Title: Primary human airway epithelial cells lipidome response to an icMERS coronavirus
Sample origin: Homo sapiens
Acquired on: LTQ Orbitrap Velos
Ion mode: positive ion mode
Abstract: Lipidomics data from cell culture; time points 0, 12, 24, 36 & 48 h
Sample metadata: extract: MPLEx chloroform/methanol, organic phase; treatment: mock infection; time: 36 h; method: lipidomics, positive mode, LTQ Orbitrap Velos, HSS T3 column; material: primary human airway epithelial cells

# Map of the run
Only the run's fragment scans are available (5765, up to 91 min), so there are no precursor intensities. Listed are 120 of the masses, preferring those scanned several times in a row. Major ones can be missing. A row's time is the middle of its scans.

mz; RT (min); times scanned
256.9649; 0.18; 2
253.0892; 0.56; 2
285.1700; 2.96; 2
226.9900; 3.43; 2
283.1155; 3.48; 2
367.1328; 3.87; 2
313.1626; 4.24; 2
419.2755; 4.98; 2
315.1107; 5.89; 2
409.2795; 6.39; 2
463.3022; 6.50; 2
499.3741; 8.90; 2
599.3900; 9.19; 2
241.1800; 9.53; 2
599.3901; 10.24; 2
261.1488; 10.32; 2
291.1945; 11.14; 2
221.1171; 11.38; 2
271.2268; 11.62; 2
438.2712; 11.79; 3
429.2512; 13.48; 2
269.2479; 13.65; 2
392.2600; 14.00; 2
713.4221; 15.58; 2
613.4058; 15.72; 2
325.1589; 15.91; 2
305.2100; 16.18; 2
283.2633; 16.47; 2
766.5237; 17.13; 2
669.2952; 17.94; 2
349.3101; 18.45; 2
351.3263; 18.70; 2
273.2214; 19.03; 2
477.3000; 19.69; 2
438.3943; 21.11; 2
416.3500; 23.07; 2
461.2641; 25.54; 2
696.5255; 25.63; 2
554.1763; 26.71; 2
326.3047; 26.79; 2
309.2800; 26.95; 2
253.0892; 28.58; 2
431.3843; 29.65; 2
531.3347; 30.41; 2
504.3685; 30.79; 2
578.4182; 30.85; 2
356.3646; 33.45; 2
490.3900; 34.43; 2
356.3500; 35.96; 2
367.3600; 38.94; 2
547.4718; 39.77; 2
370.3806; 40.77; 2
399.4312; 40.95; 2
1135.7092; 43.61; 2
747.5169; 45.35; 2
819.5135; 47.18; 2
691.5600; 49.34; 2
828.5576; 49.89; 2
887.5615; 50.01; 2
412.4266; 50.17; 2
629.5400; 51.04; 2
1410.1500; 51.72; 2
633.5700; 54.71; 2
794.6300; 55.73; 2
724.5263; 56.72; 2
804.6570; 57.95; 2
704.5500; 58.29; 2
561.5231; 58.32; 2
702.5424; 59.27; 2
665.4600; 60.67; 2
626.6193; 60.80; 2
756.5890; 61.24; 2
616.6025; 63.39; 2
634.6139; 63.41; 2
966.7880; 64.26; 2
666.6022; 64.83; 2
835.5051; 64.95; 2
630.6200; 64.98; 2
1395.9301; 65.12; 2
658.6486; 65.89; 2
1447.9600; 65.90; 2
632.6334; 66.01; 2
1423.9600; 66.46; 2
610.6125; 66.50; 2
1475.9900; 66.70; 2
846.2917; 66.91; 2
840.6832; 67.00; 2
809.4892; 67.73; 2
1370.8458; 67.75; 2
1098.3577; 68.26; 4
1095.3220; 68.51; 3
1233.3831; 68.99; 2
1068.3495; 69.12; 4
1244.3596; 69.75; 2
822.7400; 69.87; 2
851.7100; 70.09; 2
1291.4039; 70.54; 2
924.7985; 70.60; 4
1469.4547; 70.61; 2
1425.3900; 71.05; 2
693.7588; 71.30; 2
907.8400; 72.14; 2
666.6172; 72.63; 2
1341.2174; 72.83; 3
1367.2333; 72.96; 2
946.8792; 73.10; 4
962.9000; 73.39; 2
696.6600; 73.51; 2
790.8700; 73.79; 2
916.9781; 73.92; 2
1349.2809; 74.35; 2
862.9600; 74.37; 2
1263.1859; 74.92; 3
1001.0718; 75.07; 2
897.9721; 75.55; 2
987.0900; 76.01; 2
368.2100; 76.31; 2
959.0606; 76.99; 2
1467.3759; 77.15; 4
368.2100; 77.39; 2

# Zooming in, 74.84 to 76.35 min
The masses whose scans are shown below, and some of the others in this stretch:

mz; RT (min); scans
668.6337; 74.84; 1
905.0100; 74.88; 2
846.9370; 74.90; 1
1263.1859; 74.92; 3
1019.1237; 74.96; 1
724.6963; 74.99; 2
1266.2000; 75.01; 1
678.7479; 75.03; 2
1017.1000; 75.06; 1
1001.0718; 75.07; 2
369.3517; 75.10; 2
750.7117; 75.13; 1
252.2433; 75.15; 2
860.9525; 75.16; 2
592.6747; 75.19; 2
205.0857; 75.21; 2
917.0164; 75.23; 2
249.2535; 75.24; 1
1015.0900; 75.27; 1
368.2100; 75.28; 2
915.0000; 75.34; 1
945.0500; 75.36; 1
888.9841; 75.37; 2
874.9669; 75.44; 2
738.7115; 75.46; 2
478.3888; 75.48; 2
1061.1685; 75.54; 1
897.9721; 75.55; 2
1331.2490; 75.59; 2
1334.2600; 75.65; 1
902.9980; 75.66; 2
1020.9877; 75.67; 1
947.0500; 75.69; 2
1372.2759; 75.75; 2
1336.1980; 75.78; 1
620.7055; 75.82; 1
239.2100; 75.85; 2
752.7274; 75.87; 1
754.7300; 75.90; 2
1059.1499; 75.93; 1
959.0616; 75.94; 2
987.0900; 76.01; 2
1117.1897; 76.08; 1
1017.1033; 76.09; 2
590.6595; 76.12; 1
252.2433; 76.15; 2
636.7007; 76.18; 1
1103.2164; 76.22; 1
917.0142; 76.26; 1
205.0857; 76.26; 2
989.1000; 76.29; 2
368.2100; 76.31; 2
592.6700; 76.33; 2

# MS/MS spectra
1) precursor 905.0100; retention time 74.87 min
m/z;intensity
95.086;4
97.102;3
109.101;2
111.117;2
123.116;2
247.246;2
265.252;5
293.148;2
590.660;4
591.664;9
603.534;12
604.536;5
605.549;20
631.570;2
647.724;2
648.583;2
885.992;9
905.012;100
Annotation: By mass alone: 123.116 C9H15+, 111.117 C8H15+, 109.101 C8H13+, 97.102 C7H13+, 95.086 C7H11+. No confident formula. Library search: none.

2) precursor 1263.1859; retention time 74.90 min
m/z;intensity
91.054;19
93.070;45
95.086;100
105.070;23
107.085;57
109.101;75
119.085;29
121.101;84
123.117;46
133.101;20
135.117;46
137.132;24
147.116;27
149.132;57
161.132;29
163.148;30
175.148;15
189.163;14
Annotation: By mass alone: 163.148 C12H19+, 161.132 C12H17+, 149.132 C11H17+, 137.132 C10H17+, 135.117 C10H15+, 133.101 C10H13+, 123.117 C9H15+, 121.101 C9H13+, 119.085 C9H11+, 109.101 C8H13+, 107.085 C8H11+, 105.070 C8H9+, 95.086 C7H11+, 93.070 C7H9+, 91.054 C7H7+. No confident formula. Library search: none.

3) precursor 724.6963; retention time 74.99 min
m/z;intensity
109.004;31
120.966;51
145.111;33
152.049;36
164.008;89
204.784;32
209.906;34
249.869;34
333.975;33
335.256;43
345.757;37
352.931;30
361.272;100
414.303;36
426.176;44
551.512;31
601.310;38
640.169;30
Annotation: Tentative composition C49H90NO2+. A better scan would help confirm this.

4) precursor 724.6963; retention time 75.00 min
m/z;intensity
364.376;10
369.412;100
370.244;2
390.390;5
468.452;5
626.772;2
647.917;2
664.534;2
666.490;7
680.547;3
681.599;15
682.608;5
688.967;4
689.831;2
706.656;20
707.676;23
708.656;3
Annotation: Tentative composition C49H90NO2+. A better scan would help confirm this.

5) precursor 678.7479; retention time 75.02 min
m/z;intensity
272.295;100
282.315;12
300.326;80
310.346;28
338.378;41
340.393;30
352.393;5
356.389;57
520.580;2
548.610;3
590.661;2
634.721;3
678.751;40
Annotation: Formula candidates: C46H96NO+, score 0.43. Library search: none.

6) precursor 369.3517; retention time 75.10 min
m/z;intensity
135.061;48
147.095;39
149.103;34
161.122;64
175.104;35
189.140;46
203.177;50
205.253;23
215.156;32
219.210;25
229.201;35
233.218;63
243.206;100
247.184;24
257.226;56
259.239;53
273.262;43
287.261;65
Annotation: The ion is C27H45+. A better scan would help confirm this. Much of the strong signal is not assigned to this ion.

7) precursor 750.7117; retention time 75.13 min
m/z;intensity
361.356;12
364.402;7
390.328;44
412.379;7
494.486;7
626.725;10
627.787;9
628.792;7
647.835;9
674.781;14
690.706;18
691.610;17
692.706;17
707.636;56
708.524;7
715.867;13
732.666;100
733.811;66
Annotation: Tentative composition C51H92NO2+.

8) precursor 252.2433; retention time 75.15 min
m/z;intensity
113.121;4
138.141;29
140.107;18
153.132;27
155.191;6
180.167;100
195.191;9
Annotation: The ion is C15H30N3+. A better scan would help confirm this. Much of the strong signal is not assigned to this ion.

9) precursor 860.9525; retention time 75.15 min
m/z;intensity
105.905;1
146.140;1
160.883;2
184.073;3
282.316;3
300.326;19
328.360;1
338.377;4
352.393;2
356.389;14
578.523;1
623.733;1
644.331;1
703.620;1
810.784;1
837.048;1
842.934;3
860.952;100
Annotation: By mass alone: 146.140 C5H16N5+. No confident formula. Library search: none.

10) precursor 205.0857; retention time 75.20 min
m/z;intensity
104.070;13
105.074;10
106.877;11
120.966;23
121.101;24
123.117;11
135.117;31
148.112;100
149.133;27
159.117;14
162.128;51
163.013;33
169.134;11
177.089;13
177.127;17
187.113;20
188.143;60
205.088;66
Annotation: Tentative composition C12H13O3+. This spectrum alone may not be enough to confirm it.

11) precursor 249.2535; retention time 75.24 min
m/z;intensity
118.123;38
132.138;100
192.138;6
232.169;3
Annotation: By mass alone: 132.138 C7H18NO+, 118.123 C6H16NO+. No confident formula. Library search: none.

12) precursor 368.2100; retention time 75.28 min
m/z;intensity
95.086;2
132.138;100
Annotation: By mass alone: 132.138 C7H18NO+. Formula candidates: C16H34NO6S+, score 0.27; C19H31ClN3O2+, score 0.14. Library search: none.

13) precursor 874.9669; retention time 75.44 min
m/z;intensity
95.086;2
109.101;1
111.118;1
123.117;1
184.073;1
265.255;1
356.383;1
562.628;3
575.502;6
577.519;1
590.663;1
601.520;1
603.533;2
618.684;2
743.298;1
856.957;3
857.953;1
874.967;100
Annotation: Mass differences fit H2O to 856.957. By mass alone: 123.117 C9H15+, 111.118 C8H15+, 95.086 C7H11+. No confident formula. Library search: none.

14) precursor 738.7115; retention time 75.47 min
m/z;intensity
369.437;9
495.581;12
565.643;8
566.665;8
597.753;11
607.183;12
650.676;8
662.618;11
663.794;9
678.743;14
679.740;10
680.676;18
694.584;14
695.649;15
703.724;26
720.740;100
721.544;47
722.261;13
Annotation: Tentative composition C50H92NO2+.

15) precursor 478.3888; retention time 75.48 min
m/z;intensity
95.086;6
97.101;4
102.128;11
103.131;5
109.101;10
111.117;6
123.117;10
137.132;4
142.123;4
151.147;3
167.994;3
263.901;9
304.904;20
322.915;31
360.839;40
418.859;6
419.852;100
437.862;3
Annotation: By mass alone: 123.117 C9H15+, 111.117 C8H15+, 109.101 C8H13+, 102.128 C6H16N+, 95.086 C7H11+. No confident formula. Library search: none.

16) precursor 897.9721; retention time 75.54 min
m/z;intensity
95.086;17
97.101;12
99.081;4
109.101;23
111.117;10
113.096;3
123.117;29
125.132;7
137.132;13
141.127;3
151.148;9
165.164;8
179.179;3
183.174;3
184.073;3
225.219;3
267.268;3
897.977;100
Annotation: By mass alone: 165.164 C12H21+, 151.148 C11H19+, 137.132 C10H17+, 125.132 C9H17+, 123.117 C9H15+, 111.117 C8H15+, 109.101 C8H13+, 97.101 C7H13+, 95.086 C7H11+. No confident formula. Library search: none.

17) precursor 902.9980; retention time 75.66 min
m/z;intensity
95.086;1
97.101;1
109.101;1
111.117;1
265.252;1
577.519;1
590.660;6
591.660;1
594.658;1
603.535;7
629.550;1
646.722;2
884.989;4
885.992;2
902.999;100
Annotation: Mass differences fit H2O to 884.989. By mass alone: 111.117 C8H15+, 109.101 C8H13+, 97.101 C7H13+, 95.086 C7H11+. No confident formula. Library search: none.

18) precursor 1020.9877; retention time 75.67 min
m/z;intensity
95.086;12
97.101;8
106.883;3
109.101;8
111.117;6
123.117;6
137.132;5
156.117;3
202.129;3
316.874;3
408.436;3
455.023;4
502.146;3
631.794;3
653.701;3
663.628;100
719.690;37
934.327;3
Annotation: Level 3: TG 62:0 | C65H126O6 | [M+NH4]+. Sum composition; the individual chains are not resolved.
Fragment ions: 95.086 C7H11+ | 97.101 C7H13+ | 109.101 C8H13+ | 111.117 C8H15+ | 123.117 C9H15+ | 137.132 C10H17+ | 663.628 C43H83O4+ | 719.690 C47H91O4+

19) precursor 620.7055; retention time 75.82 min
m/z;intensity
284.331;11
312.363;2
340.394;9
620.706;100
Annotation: Tentative composition C43H90N+.
Fragment ions: 284.331 C19H42N+ | 312.363 C21H46N+ | 340.394 C23H50N+ | 620.706 C43H90N+ precursor

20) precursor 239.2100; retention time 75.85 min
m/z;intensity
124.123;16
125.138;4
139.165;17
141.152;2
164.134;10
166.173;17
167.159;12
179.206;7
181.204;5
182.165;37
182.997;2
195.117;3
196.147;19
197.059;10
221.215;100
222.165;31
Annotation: The ion is C14H27N2O+. A better scan would help confirm this. Much of the strong signal is not assigned to this ion.

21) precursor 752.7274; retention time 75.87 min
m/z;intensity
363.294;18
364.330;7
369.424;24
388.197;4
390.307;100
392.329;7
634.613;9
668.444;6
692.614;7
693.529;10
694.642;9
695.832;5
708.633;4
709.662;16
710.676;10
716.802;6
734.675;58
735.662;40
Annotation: Tentative composition C51H94NO2+. Much of the strong signal is not assigned to this ion.

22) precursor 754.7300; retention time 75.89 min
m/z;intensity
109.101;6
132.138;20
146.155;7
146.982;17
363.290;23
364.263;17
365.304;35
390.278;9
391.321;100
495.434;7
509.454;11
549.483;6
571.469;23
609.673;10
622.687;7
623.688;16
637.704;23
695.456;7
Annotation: By mass alone: 146.155 C8H20NO+, 132.138 C7H18NO+, 109.101 C8H13+. Formula candidates: C47H96NO5+, score 0.48. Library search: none.

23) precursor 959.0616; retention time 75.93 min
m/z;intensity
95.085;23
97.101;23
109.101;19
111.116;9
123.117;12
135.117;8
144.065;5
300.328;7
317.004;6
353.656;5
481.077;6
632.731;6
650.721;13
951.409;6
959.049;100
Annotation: By mass alone: 135.117 C10H15+, 123.117 C9H15+, 111.116 C8H15+, 109.101 C8H13+, 97.101 C7H13+, 95.085 C7H11+. No confident formula. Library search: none.

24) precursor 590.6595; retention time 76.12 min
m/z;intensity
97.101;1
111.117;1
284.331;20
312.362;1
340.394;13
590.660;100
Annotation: The ion is C41H84N+. Likely class: Organonitrogen compounds.
Fragment ions: 97.101 C7H13+ | 111.117 C8H15+ | 284.331 C19H42N+ | 340.394 C23H50N+ | 590.660 C41H84N+ precursor
Ranked candidates for C41H84N [M]+: [(Z)-docos-13-enyl]-heptadecyl-dimethylazanium, CCCCCCCCC=CCCCCCCCCCCCC[N+](C)(C)CCCCCCCCCCCCCCCCC: 0.20 | something else: 0.80

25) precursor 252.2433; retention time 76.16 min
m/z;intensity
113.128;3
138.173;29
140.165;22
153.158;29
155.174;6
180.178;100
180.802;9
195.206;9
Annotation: The ion is C15H30N3+. A better scan would help confirm this. Much of the strong signal is not assigned to this ion.

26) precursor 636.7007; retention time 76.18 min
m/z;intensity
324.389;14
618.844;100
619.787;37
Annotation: Tentative composition C43H90NO+.

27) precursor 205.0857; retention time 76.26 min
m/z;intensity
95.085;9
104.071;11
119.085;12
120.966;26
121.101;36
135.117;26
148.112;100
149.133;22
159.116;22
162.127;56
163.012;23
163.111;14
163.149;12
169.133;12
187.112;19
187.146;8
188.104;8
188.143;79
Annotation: Tentative composition C12H13O3+. This spectrum alone may not be enough to confirm it.

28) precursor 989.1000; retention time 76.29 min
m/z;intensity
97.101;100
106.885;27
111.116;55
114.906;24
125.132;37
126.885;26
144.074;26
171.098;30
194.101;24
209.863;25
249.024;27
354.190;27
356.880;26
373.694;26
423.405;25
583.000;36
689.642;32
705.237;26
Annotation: By mass alone: 125.132 C9H17+, 111.116 C8H15+, 97.101 C7H13+. No confident formula. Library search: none.

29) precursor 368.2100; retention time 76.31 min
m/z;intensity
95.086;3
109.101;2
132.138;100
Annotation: By mass alone: 132.138 C7H18NO+. Formula candidates: C16H34NO6S+, score 0.28; C19H31ClN3O2+, score 0.16. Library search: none.

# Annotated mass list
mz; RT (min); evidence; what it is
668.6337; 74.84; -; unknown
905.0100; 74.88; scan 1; unknown
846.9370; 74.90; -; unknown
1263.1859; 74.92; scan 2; unknown
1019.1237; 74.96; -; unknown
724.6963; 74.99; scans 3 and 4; tentatively C49H90NO2+
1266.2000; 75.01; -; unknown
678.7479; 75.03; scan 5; unknown
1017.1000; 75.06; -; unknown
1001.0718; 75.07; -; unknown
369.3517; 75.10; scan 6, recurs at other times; probably C27H45+ (the spectrum may be mixed) (perhaps background, or a peak's tail)
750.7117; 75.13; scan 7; tentatively C51H92NO2+
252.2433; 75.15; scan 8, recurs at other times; probably C15H30N3+ (the spectrum may be mixed) (perhaps background, or a peak's tail)
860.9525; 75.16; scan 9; unknown
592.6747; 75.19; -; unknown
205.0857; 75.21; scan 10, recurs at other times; tentatively C12H13O3+ (perhaps background, or a peak's tail)
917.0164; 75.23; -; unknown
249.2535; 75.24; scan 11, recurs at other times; unknown (perhaps background, or a peak's tail)
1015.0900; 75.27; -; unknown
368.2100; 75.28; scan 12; unknown
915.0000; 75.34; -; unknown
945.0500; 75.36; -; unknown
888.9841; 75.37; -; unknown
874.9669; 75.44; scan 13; unknown
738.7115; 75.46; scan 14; tentatively C50H92NO2+
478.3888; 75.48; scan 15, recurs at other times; unknown (perhaps background, or a peak's tail)
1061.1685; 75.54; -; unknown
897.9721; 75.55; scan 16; unknown
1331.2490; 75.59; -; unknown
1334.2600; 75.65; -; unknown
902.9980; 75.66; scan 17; unknown
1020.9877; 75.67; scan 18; TG 62:0, C65H126O6 [M+NH4]+
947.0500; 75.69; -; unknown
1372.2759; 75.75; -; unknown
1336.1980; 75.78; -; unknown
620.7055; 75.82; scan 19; tentatively C43H90N+
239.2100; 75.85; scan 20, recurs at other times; probably C14H27N2O+ (the spectrum may be mixed) (perhaps background, or a peak's tail)
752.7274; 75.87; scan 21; tentatively C51H94NO2+ (the spectrum may be mixed)
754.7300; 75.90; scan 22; unknown
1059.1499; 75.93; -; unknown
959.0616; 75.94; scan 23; unknown
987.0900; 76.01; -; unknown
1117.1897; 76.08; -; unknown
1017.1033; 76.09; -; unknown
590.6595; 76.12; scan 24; C41H84N+
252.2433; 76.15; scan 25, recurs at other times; probably C15H30N3+ (the spectrum may be mixed) (perhaps background, or a peak's tail)
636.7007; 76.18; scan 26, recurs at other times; tentatively C43H90NO+ (perhaps background, or a peak's tail)
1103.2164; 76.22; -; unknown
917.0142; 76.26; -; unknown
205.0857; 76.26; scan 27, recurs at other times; tentatively C12H13O3+ (perhaps background, or a peak's tail)
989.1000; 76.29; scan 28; unknown
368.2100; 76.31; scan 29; unknown
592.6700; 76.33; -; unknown